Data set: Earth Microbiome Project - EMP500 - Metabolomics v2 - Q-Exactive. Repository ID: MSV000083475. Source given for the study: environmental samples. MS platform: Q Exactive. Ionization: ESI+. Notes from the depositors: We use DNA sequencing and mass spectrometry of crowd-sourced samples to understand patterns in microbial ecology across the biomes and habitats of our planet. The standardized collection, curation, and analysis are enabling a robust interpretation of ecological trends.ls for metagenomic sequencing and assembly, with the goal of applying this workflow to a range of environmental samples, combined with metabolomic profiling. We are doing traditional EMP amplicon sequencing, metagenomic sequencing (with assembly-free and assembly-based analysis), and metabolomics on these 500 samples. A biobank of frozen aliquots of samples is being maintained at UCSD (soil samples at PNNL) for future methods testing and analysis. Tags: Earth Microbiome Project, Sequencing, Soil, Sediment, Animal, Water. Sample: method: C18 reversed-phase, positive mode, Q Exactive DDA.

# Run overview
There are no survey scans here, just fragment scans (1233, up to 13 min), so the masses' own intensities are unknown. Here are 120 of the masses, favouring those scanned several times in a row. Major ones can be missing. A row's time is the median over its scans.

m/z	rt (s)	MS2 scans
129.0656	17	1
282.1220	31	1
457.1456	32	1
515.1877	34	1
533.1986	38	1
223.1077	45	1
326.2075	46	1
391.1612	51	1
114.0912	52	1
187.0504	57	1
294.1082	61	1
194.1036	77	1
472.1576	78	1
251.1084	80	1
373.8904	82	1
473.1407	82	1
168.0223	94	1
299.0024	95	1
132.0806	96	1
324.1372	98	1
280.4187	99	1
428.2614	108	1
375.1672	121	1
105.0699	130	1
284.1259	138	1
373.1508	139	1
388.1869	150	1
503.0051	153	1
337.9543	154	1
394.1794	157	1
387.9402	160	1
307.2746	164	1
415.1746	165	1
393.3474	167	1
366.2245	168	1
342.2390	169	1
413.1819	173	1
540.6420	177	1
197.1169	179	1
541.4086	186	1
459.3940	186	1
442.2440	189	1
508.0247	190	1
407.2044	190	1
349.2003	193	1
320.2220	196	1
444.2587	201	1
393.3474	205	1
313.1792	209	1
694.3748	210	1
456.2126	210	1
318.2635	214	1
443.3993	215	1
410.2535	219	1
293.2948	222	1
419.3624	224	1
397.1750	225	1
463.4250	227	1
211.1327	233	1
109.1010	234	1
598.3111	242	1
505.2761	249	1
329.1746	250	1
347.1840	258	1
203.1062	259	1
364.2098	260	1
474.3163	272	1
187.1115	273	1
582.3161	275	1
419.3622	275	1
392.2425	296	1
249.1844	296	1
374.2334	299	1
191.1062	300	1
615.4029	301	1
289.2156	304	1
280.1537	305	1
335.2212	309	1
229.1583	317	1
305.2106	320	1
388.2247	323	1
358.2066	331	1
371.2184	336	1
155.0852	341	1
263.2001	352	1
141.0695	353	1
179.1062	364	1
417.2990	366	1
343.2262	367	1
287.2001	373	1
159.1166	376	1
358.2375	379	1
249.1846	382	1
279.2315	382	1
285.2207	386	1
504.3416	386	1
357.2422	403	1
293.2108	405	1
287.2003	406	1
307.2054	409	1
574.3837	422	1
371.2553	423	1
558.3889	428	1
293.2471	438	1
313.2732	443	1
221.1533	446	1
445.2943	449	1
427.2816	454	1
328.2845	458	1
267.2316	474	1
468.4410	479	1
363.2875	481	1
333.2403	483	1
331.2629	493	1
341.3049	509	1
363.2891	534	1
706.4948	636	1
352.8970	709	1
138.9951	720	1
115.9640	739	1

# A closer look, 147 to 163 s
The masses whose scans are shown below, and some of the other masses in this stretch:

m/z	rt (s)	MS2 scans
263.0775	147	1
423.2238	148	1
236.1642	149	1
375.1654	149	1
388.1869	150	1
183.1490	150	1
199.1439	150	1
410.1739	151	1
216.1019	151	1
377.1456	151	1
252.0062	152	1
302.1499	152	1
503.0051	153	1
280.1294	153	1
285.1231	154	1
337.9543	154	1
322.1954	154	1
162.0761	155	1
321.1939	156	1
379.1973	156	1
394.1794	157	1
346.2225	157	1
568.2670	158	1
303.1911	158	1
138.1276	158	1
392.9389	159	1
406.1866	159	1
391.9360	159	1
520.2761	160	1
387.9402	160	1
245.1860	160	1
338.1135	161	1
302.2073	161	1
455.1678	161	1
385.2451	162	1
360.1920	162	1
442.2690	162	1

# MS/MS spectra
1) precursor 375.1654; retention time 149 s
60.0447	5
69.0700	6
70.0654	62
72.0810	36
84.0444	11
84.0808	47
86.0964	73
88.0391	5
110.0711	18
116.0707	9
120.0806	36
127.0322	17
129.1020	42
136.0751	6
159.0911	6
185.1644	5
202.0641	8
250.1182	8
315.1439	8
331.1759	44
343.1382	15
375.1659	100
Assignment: Mass differences fit CH4O to 343.1382, CO2 to 331.1759, C2H4O2 to 315.1439. Low-mass fragments fit 159.0911 C10H11N2+, 136.0751 C8H10NO+, 129.1020 C6H13N2O+, 120.0806 C8H10N+, 116.0707 C5H10NO2+, 110.0711 C5H8N3+, 88.0391 C3H6NO2+, 86.0964 C5H12N+, 84.0808 C5H10N+, 84.0444 C4H6NO+, 72.0810 C4H10N+, 70.0654 C4H8N+, 69.0700 C5H9+, 60.0447 C2H6NO+. No confident formula. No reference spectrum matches.

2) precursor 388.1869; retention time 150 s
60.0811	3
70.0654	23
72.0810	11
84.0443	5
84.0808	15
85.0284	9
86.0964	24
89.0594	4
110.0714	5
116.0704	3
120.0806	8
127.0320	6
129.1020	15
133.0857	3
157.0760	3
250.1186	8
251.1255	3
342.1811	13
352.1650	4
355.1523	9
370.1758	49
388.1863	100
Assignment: Mass differences fit H2O to 370.1758, CH2O2 to 342.1811. Formula candidates: C20H26N3O5+, score 0.72. The first would be C20H25N3O5 as [M+H]+. Under C20H26N3O5+: fragment formulas: 370.1758 C20H24N3O4+, 352.1650 C20H22N3O3+, 342.1811 C19H24N3O3+, 250.1186 C12H16N3O3+, 157.0760 C10H9N2+, 129.1020 C6H13N2O+, 120.0806 C8H10N+, 116.0704 C5H10NO2+, 110.0714 C5H8N3+, 86.0964 C5H12N+, 85.0284 C4H5O2+, 84.0808 C5H10N+, 84.0443 C4H6NO+, 72.0810 C4H10N+, 70.0654 C4H8N+, 60.0811 C3H10N+. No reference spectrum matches.

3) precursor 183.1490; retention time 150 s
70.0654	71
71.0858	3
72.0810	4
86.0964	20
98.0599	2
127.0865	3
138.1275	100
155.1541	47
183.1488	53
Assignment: The ion is C10H19N2O+. Estimated probability 0.94. Class: Carboxylic acids and derivatives.
Assigned peaks: 70.0654 C4H8N+ | 72.0810 C4H10N+ | 86.0964 C5H12N+ | 138.1275 C9H16N+ | 155.1541 C9H19N2+ | 183.1488 precursor

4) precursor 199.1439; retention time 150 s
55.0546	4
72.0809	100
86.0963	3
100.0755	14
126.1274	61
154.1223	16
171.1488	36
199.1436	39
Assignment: The ion is C10H19N2O2+. Estimated probability 1.00. Class: Carboxylic acids and derivatives.
Assigned peaks: 55.0546 C4H7+ | 72.0809 C4H10N+ | 100.0755 C5H10NO+ | 126.1274 C8H16N+ | 154.1223 C9H16NO+ | 171.1488 C9H19N2O+ | 199.1436 precursor

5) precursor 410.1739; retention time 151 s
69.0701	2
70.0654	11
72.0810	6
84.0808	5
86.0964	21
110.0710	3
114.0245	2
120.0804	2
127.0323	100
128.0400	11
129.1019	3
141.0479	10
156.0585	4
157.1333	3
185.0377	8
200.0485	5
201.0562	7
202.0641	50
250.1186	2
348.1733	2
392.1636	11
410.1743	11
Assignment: Mass differences fit H2O to 392.1636. Formula candidates: C19H28N3O5S+, score 0.80. The first would be C19H27N3O5S as [M+H]+. Under C19H28N3O5S+: fragment formulas: 392.1636 C19H26N3O4S+, 141.0479 C6H9N2S+, 127.0323 C5H7N2S+, 86.0964 C5H12N+, 84.0808 C5H10N+, 72.0810 C4H10N+, 70.0654 C4H8N+. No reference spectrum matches.

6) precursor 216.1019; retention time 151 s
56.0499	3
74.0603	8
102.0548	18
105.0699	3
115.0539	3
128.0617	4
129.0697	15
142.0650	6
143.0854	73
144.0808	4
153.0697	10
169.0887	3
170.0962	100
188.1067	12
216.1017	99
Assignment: Likely formula C13H13NO2 ([M+H]+, ion C13H14NO2+). Estimated probability 0.85.
Assigned peaks: 74.0603 C3H8NO+ | 102.0548 C4H8NO2+ | 129.0697 C10H9+ | 142.0650 C10H8N+ | 143.0854 C11H11+ | 153.0697 C12H9+ | 170.0962 C12H12N+ | 188.1067 C12H14NO+ | 216.1017 precursor

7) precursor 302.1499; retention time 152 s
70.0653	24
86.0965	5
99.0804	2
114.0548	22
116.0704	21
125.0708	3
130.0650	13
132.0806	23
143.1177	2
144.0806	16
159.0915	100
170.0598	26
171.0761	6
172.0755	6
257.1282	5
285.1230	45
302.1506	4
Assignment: [M+H]+ of C16H19N3O3. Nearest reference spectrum trp-pro, NC(Cc1c[nH]c2ccccc12)C(=O)N1CCCC1C(=O)O; the fit is partial, so an isomer is as likely. (Carboxylic acids and derivatives).
Assigned peaks: 132.0806 C9H10N+ | 144.0806 C10H10N+ | 159.0915 C10H11N2+ | 170.0598 C11H8NO+ | 257.1282 C15H17N2O2+ | 285.1230 C16H17N2O3+ | 302.1506 precursor

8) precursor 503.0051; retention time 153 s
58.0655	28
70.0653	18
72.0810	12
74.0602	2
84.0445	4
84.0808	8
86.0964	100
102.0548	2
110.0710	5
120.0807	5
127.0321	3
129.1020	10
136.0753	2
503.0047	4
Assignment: Formula candidates: C17H15N2O12S2+, score 0.73. Under C17H15N2O12S2+: assigned ions: 120.0807 C8H10N+, 70.0653 C4H8N+, 58.0655 C3H8N+. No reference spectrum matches.

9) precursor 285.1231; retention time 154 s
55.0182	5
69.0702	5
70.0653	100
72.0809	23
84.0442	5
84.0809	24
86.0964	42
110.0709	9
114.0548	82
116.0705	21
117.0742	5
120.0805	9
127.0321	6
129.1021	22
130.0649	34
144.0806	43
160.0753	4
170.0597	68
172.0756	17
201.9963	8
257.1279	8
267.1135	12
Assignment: Elutes with scan 7, and the two masses fit one molecule, C16H19N3O3, as [M+H]+ there and [M+H-NH3]+ here. The ion is then C16H17N2O3+.
Assigned peaks: 55.0182 C3H3O+ | 69.0702 C5H9+ | 70.0653 C4H8N+ | 72.0809 C4H10N+ | 84.0442 C4H6NO+ | 84.0809 C5H10N+ | 114.0548 C5H8NO2+ | 116.0705 C5H10NO2+ | 120.0805 C8H10N+ | 130.0649 C9H8N+ | 144.0806 C10H10N+ | 170.0597 C11H8NO+ | 172.0756 C11H10NO+ | 257.1279 C15H17N2O2+

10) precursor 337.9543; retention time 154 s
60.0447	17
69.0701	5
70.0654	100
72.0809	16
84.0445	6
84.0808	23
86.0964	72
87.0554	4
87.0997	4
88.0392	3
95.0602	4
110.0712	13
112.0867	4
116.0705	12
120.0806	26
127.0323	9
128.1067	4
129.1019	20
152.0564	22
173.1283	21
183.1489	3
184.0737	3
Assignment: Low-mass fragments fit 129.1019 C6H13N2O+, 120.0806 C8H10N+, 116.0705 C5H10NO2+, 110.0712 C5H8N3+, 86.0964 C5H12N+, 84.0808 C5H10N+, 84.0445 C4H6NO+, 72.0809 C4H10N+, 70.0654 C4H8N+, 60.0447 C2H6NO+. No confident formula. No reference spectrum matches.

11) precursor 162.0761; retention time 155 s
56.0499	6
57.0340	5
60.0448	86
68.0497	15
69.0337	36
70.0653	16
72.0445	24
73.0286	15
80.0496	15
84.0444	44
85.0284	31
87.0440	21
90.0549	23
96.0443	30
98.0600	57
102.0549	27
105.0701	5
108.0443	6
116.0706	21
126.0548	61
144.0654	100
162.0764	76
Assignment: The ion is C6H12NO4+. Estimated probability 1.00.
Assigned peaks: 56.0499 C3H6N+ | 57.0340 C3H5O+ | 60.0448 C2H6NO+ | 68.0497 C4H6N+ | 69.0337 C4H5O+ | 70.0653 C4H8N+ | 72.0445 C3H6NO+ | 73.0286 C3H5O2+ | 80.0496 C5H6N+ | 84.0444 C4H6NO+ | 85.0284 C4H5O2+ | 87.0440 C4H7O2+ | 90.0549 C3H8NO2+ | 96.0443 C5H6NO+ | 98.0600 C5H8NO+ | 102.0549 C4H8NO2+ | 108.0443 C6H6NO+ | 116.0706 C5H10NO2+ | 126.0548 C6H8NO2+ | 144.0654 C6H10NO3+ | 162.0764 precursor

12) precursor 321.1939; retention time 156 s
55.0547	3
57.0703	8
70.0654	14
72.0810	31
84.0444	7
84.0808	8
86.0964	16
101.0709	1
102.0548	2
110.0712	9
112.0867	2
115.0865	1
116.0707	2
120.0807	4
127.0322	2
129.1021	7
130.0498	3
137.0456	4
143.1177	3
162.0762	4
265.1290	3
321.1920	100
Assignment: Low-mass fragments fit 143.1177 C7H15N2O+, 137.0456 C5H5N4O+, 130.0498 C5H8NO3+, 129.1021 C6H13N2O+, 120.0807 C8H10N+, 116.0707 C5H10NO2+, 112.0867 C5H10N3+, 110.0712 C5H8N3+, 102.0548 C4H8NO2+, 86.0964 C5H12N+, 84.0808 C5H10N+, 84.0444 C4H6NO+, 72.0810 C4H10N+, 70.0654 C4H8N+, 57.0703 C4H9+, 55.0547 C4H7+. No confident formula. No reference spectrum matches.

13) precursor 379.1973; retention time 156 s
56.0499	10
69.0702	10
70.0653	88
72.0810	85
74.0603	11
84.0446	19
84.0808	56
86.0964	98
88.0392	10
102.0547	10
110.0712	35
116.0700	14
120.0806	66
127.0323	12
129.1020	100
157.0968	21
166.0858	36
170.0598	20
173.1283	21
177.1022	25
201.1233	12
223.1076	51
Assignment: Likely formula C18H26N4O5 ([M+H]+, ion C18H27N4O5+). Estimated probability 0.96. Class: Polypeptides.
Assigned peaks: 56.0499 C3H6N+ | 69.0702 C5H9+ | 70.0653 C4H8N+ | 72.0810 C4H10N+ | 74.0603 C3H8NO+ | 84.0446 C4H6NO+ | 84.0808 C5H10N+ | 86.0964 C5H12N+ | 88.0392 C3H6NO2+ | 102.0547 C4H8NO2+ | 110.0712 C5H8N3+ | 116.0700 C5H10NO2+ | 120.0806 C8H10N+ | 129.1020 C6H13N2O+ | 157.0968 C7H13N2O2+ | 166.0858 C9H12NO2+ | 170.0598 C11H8NO+ | 173.1283 C8H17N2O2+ | 177.1022 C10H13N2O+ | 201.1233 C9H17N2O3+ | 223.1076 C11H15N2O3+
Possible structures for C18H26N4O5 [M+H]+ (probability): CC(C)C(NC(=O)CN)C(=O)NCC(=O)NC(Cc1ccccc1)C(=O)O (in silico) 0.21 | not listed 0.79

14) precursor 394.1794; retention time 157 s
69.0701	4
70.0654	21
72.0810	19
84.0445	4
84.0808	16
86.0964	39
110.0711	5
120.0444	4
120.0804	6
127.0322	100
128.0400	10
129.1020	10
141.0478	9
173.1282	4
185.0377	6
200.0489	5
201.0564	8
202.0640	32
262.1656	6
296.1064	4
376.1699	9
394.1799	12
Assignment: Formula candidates: C19H28N3O4S+, score 0.79. The first would be C19H27N3O4S as [M+H]+. Under C19H28N3O4S+: peaks explained: 141.0478 C6H9N2S+, 129.1020 C6H13N2O+, 127.0322 C5H7N2S+, 120.0804 C8H10N+, 120.0444 C7H6NO+, 110.0711 C5H8N3+, 86.0964 C5H12N+, 84.0808 C5H10N+, 72.0810 C4H10N+, 70.0654 C4H8N+, 69.0701 C5H9+. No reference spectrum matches.

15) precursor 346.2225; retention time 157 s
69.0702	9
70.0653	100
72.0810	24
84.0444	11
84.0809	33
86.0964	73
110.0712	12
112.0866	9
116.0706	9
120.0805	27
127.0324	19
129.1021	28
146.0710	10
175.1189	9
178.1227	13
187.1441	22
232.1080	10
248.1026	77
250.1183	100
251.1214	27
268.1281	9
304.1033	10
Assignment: Low-mass fragments fit 146.0710 C8H8N3+, 129.1021 C6H13N2O+, 120.0805 C8H10N+, 116.0706 C5H10NO2+, 112.0866 C5H10N3+, 110.0712 C5H8N3+, 86.0964 C5H12N+, 84.0809 C5H10N+, 84.0444 C4H6NO+, 72.0810 C4H10N+, 70.0653 C4H8N+, 69.0702 C5H9+. No confident formula. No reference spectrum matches.

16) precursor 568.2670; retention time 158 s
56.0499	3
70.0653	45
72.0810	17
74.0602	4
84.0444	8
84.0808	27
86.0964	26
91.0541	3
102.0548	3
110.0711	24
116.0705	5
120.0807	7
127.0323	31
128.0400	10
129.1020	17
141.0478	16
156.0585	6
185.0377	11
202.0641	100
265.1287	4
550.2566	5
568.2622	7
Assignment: Low-mass fragments fit 129.1020 C6H13N2O+, 120.0807 C8H10N+, 116.0705 C5H10NO2+, 110.0711 C5H8N3+, 86.0964 C5H12N+, 84.0808 C5H10N+, 84.0444 C4H6NO+, 72.0810 C4H10N+, 70.0653 C4H8N+. Formula candidates: C27H42N3O8S+, score 0.23. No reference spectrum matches.

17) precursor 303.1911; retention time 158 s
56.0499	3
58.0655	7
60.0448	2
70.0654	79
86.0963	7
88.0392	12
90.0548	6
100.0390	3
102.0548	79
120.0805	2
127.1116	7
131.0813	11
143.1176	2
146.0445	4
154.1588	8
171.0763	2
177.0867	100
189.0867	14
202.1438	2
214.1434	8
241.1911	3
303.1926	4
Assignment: Likely formula C14H26N2O5 ([M+H]+, ion C14H27N2O5+). Estimated probability 0.70. Class: Carboxylic acids and derivatives.
Assigned peaks: 58.0655 C3H8N+ | 70.0654 C4H8N+ | 86.0963 C5H12N+ | 88.0392 C3H6NO2+ | 90.0548 C3H8NO2+ | 102.0548 C4H8NO2+ | 127.1116 C8H15O+ | 154.1588 C10H20N+ | 177.0867 C6H13N2O4+ | 189.0867 C7H13N2O4+ | 214.1434 C11H20NO3+ | 303.1926 precursor

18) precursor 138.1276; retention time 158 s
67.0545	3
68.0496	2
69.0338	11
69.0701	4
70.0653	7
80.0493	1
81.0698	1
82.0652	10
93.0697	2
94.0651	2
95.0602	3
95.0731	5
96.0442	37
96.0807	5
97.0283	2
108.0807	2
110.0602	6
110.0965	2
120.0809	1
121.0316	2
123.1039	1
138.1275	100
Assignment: Likely formula C9H15N ([M+H]+, ion C9H16N+).

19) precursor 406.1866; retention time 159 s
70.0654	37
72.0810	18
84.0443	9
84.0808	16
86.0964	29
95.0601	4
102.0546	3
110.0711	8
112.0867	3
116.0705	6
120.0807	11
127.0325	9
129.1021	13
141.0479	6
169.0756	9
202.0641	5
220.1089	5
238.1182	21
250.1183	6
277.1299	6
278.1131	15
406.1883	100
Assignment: Low-mass fragments fit 129.1021 C6H13N2O+, 120.0807 C8H10N+, 116.0705 C5H10NO2+, 112.0867 C5H10N3+, 110.0711 C5H8N3+, 102.0546 C4H8NO2+, 95.0601 C5H7N2+, 86.0964 C5H12N+, 84.0808 C5H10N+, 84.0443 C4H6NO+, 72.0810 C4H10N+, 70.0654 C4H8N+. Formula candidates: C22H24N5O3+, score 0.21. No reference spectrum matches.

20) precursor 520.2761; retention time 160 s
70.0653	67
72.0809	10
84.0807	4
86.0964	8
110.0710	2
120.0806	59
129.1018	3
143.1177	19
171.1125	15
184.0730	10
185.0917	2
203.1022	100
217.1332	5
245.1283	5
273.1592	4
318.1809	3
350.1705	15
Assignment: Likely formula C25H37N5O7 ([M+H]+, ion C25H38N5O7+). Estimated probability 1.00. Class: Polypeptides.
Assigned peaks: 70.0653 C4H8N+ | 72.0809 C4H10N+ | 86.0964 C5H12N+ | 120.0806 C8H10N+ | 143.1177 C7H15N2O+ | 171.1125 C8H15N2O2+ | 203.1022 C8H15N2O4+ | 217.1332 C13H17N2O+ | 245.1283 C14H17N2O2+ | 273.1592 C16H21N2O2+ | 350.1705 C17H24N3O5+
Possible structures for C25H37N5O7 [M+H]+ (probability): CC(N)C(=O)NC(C(=O)NC(Cc1ccccc1)C(=O)N1CCCC1C(=O)NC(CO)C(=O)O)C(C)C (in silico) 0.14 | not listed 0.86

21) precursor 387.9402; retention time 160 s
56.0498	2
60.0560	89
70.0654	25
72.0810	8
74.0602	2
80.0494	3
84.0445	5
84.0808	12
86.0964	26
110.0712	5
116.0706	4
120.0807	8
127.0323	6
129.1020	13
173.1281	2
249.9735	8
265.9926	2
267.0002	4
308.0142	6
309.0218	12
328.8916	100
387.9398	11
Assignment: Likely formula C11H11Br2N5O ([M+H]+, ion C11H12Br2N5O+). Estimated probability 0.92.
Assigned peaks: 70.0654 C4H8N+ | 72.0810 C4H10N+ | 84.0445 C4H6NO+ | 84.0808 C5H10N+ | 110.0712 C5H8N3+ | 120.0807 C8H10N+ | 308.0142 C11H11BrN5O+ | 309.0218 C11H12BrN5O+• | 328.8916 C10H7Br2N2O+ | 387.9398 precursor
Possible structures for C11H11Br2N5O [M+H]+ (probability): cylindradine A, NC1=NC2c3[nH]c(Br)c(Br)c3C(=O)N3CCCC23N1 0.16 | Dibromoisophakellin, N=C1NC2c3c([nH]c(Br)c3Br)C(=O)N3CCCC23N1 0.13 | Dibromophakellin - CASMI2016 Category 1 - Challenge 6, NC1=NC2n3c(cc(Br)c3Br)C(=O)N3CCCC23N1 0.06 | not listed 0.65

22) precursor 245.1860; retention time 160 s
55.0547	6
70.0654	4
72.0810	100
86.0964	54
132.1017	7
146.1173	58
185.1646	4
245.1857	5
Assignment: Likely formula C12H24N2O3 ([M+H]+, ion C12H25N2O3+). Estimated probability 1.00. Class: Carboxylic acids and derivatives.
Assigned peaks: 55.0547 C4H7+ | 70.0654 C4H8N+ | 72.0810 C4H10N+ | 86.0964 C5H12N+ | 132.1017 C6H14NO2+ | 146.1173 C7H16NO2+ | 245.1857 precursor

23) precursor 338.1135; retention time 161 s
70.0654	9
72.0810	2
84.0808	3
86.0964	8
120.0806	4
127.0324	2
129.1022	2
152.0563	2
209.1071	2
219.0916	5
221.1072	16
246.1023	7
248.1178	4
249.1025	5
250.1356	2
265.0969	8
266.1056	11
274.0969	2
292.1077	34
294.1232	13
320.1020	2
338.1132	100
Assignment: Formula C18H15N3O4 ([M+H]+), rings plus double bonds: 13. No structure assigned.
Assigned peaks: 70.0654 C4H8N+ | 120.0806 C8H10N+ | 209.1071 C14H13N2+ | 219.0916 C15H11N2+ | 221.1072 C15H13N2+ | 246.1023 C16H12N3+ | 248.1178 C16H14N3+ | 249.1025 C16H13N2O+ | 265.0969 C16H13N2O2+ | 274.0969 C17H12N3O+ | 292.1077 C17H14N3O2+ | 294.1232 C17H16N3O2+ | 320.1020 C18H14N3O3+ | 338.1132 precursor

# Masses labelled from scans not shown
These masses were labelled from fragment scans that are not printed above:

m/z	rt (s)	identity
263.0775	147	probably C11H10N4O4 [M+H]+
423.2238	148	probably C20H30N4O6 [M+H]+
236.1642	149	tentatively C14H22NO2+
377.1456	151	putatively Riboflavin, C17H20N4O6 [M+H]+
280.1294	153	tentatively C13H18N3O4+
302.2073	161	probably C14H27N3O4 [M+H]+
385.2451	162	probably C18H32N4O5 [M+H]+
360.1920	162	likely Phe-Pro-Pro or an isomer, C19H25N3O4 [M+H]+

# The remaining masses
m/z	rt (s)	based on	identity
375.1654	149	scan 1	unlabelled
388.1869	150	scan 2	unlabelled
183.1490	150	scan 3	C10H19N2O+
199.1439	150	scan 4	C10H19N2O2+
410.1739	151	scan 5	unlabelled
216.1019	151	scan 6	probably C13H13NO2 [M+H]+
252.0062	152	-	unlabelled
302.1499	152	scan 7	tentatively trp-pro or an isomer, C16H19N3O3 [M+H]+
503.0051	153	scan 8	unlabelled
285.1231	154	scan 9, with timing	probably [M+H-NH3]+ of the molecule that gives 302.1499 (tentatively trp-pro or an isomer)
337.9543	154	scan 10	unlabelled
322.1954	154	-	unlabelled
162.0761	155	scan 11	C6H12NO4+
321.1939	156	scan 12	unlabelled
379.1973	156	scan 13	probably C18H26N4O5 [M+H]+
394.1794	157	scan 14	unlabelled
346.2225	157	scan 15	unlabelled
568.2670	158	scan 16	unlabelled
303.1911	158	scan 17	probably C14H26N2O5 [M+H]+
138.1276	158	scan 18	probably C9H15N [M+H]+
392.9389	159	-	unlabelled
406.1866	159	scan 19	unlabelled
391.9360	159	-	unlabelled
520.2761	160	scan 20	probably C25H37N5O7 [M+H]+
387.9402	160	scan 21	probably C11H11Br2N5O [M+H]+
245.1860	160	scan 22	probably C12H24N2O3 [M+H]+
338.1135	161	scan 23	probably C18H15N3O4 [M+H]+
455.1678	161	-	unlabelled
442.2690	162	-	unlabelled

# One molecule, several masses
- At 152 s, 2 masses probably come from one molecule, tentatively trp-pro or an isomer (C16H19N3O3): 302.1499 [M+H]+ and 285.1231 [M+H-NH3]+.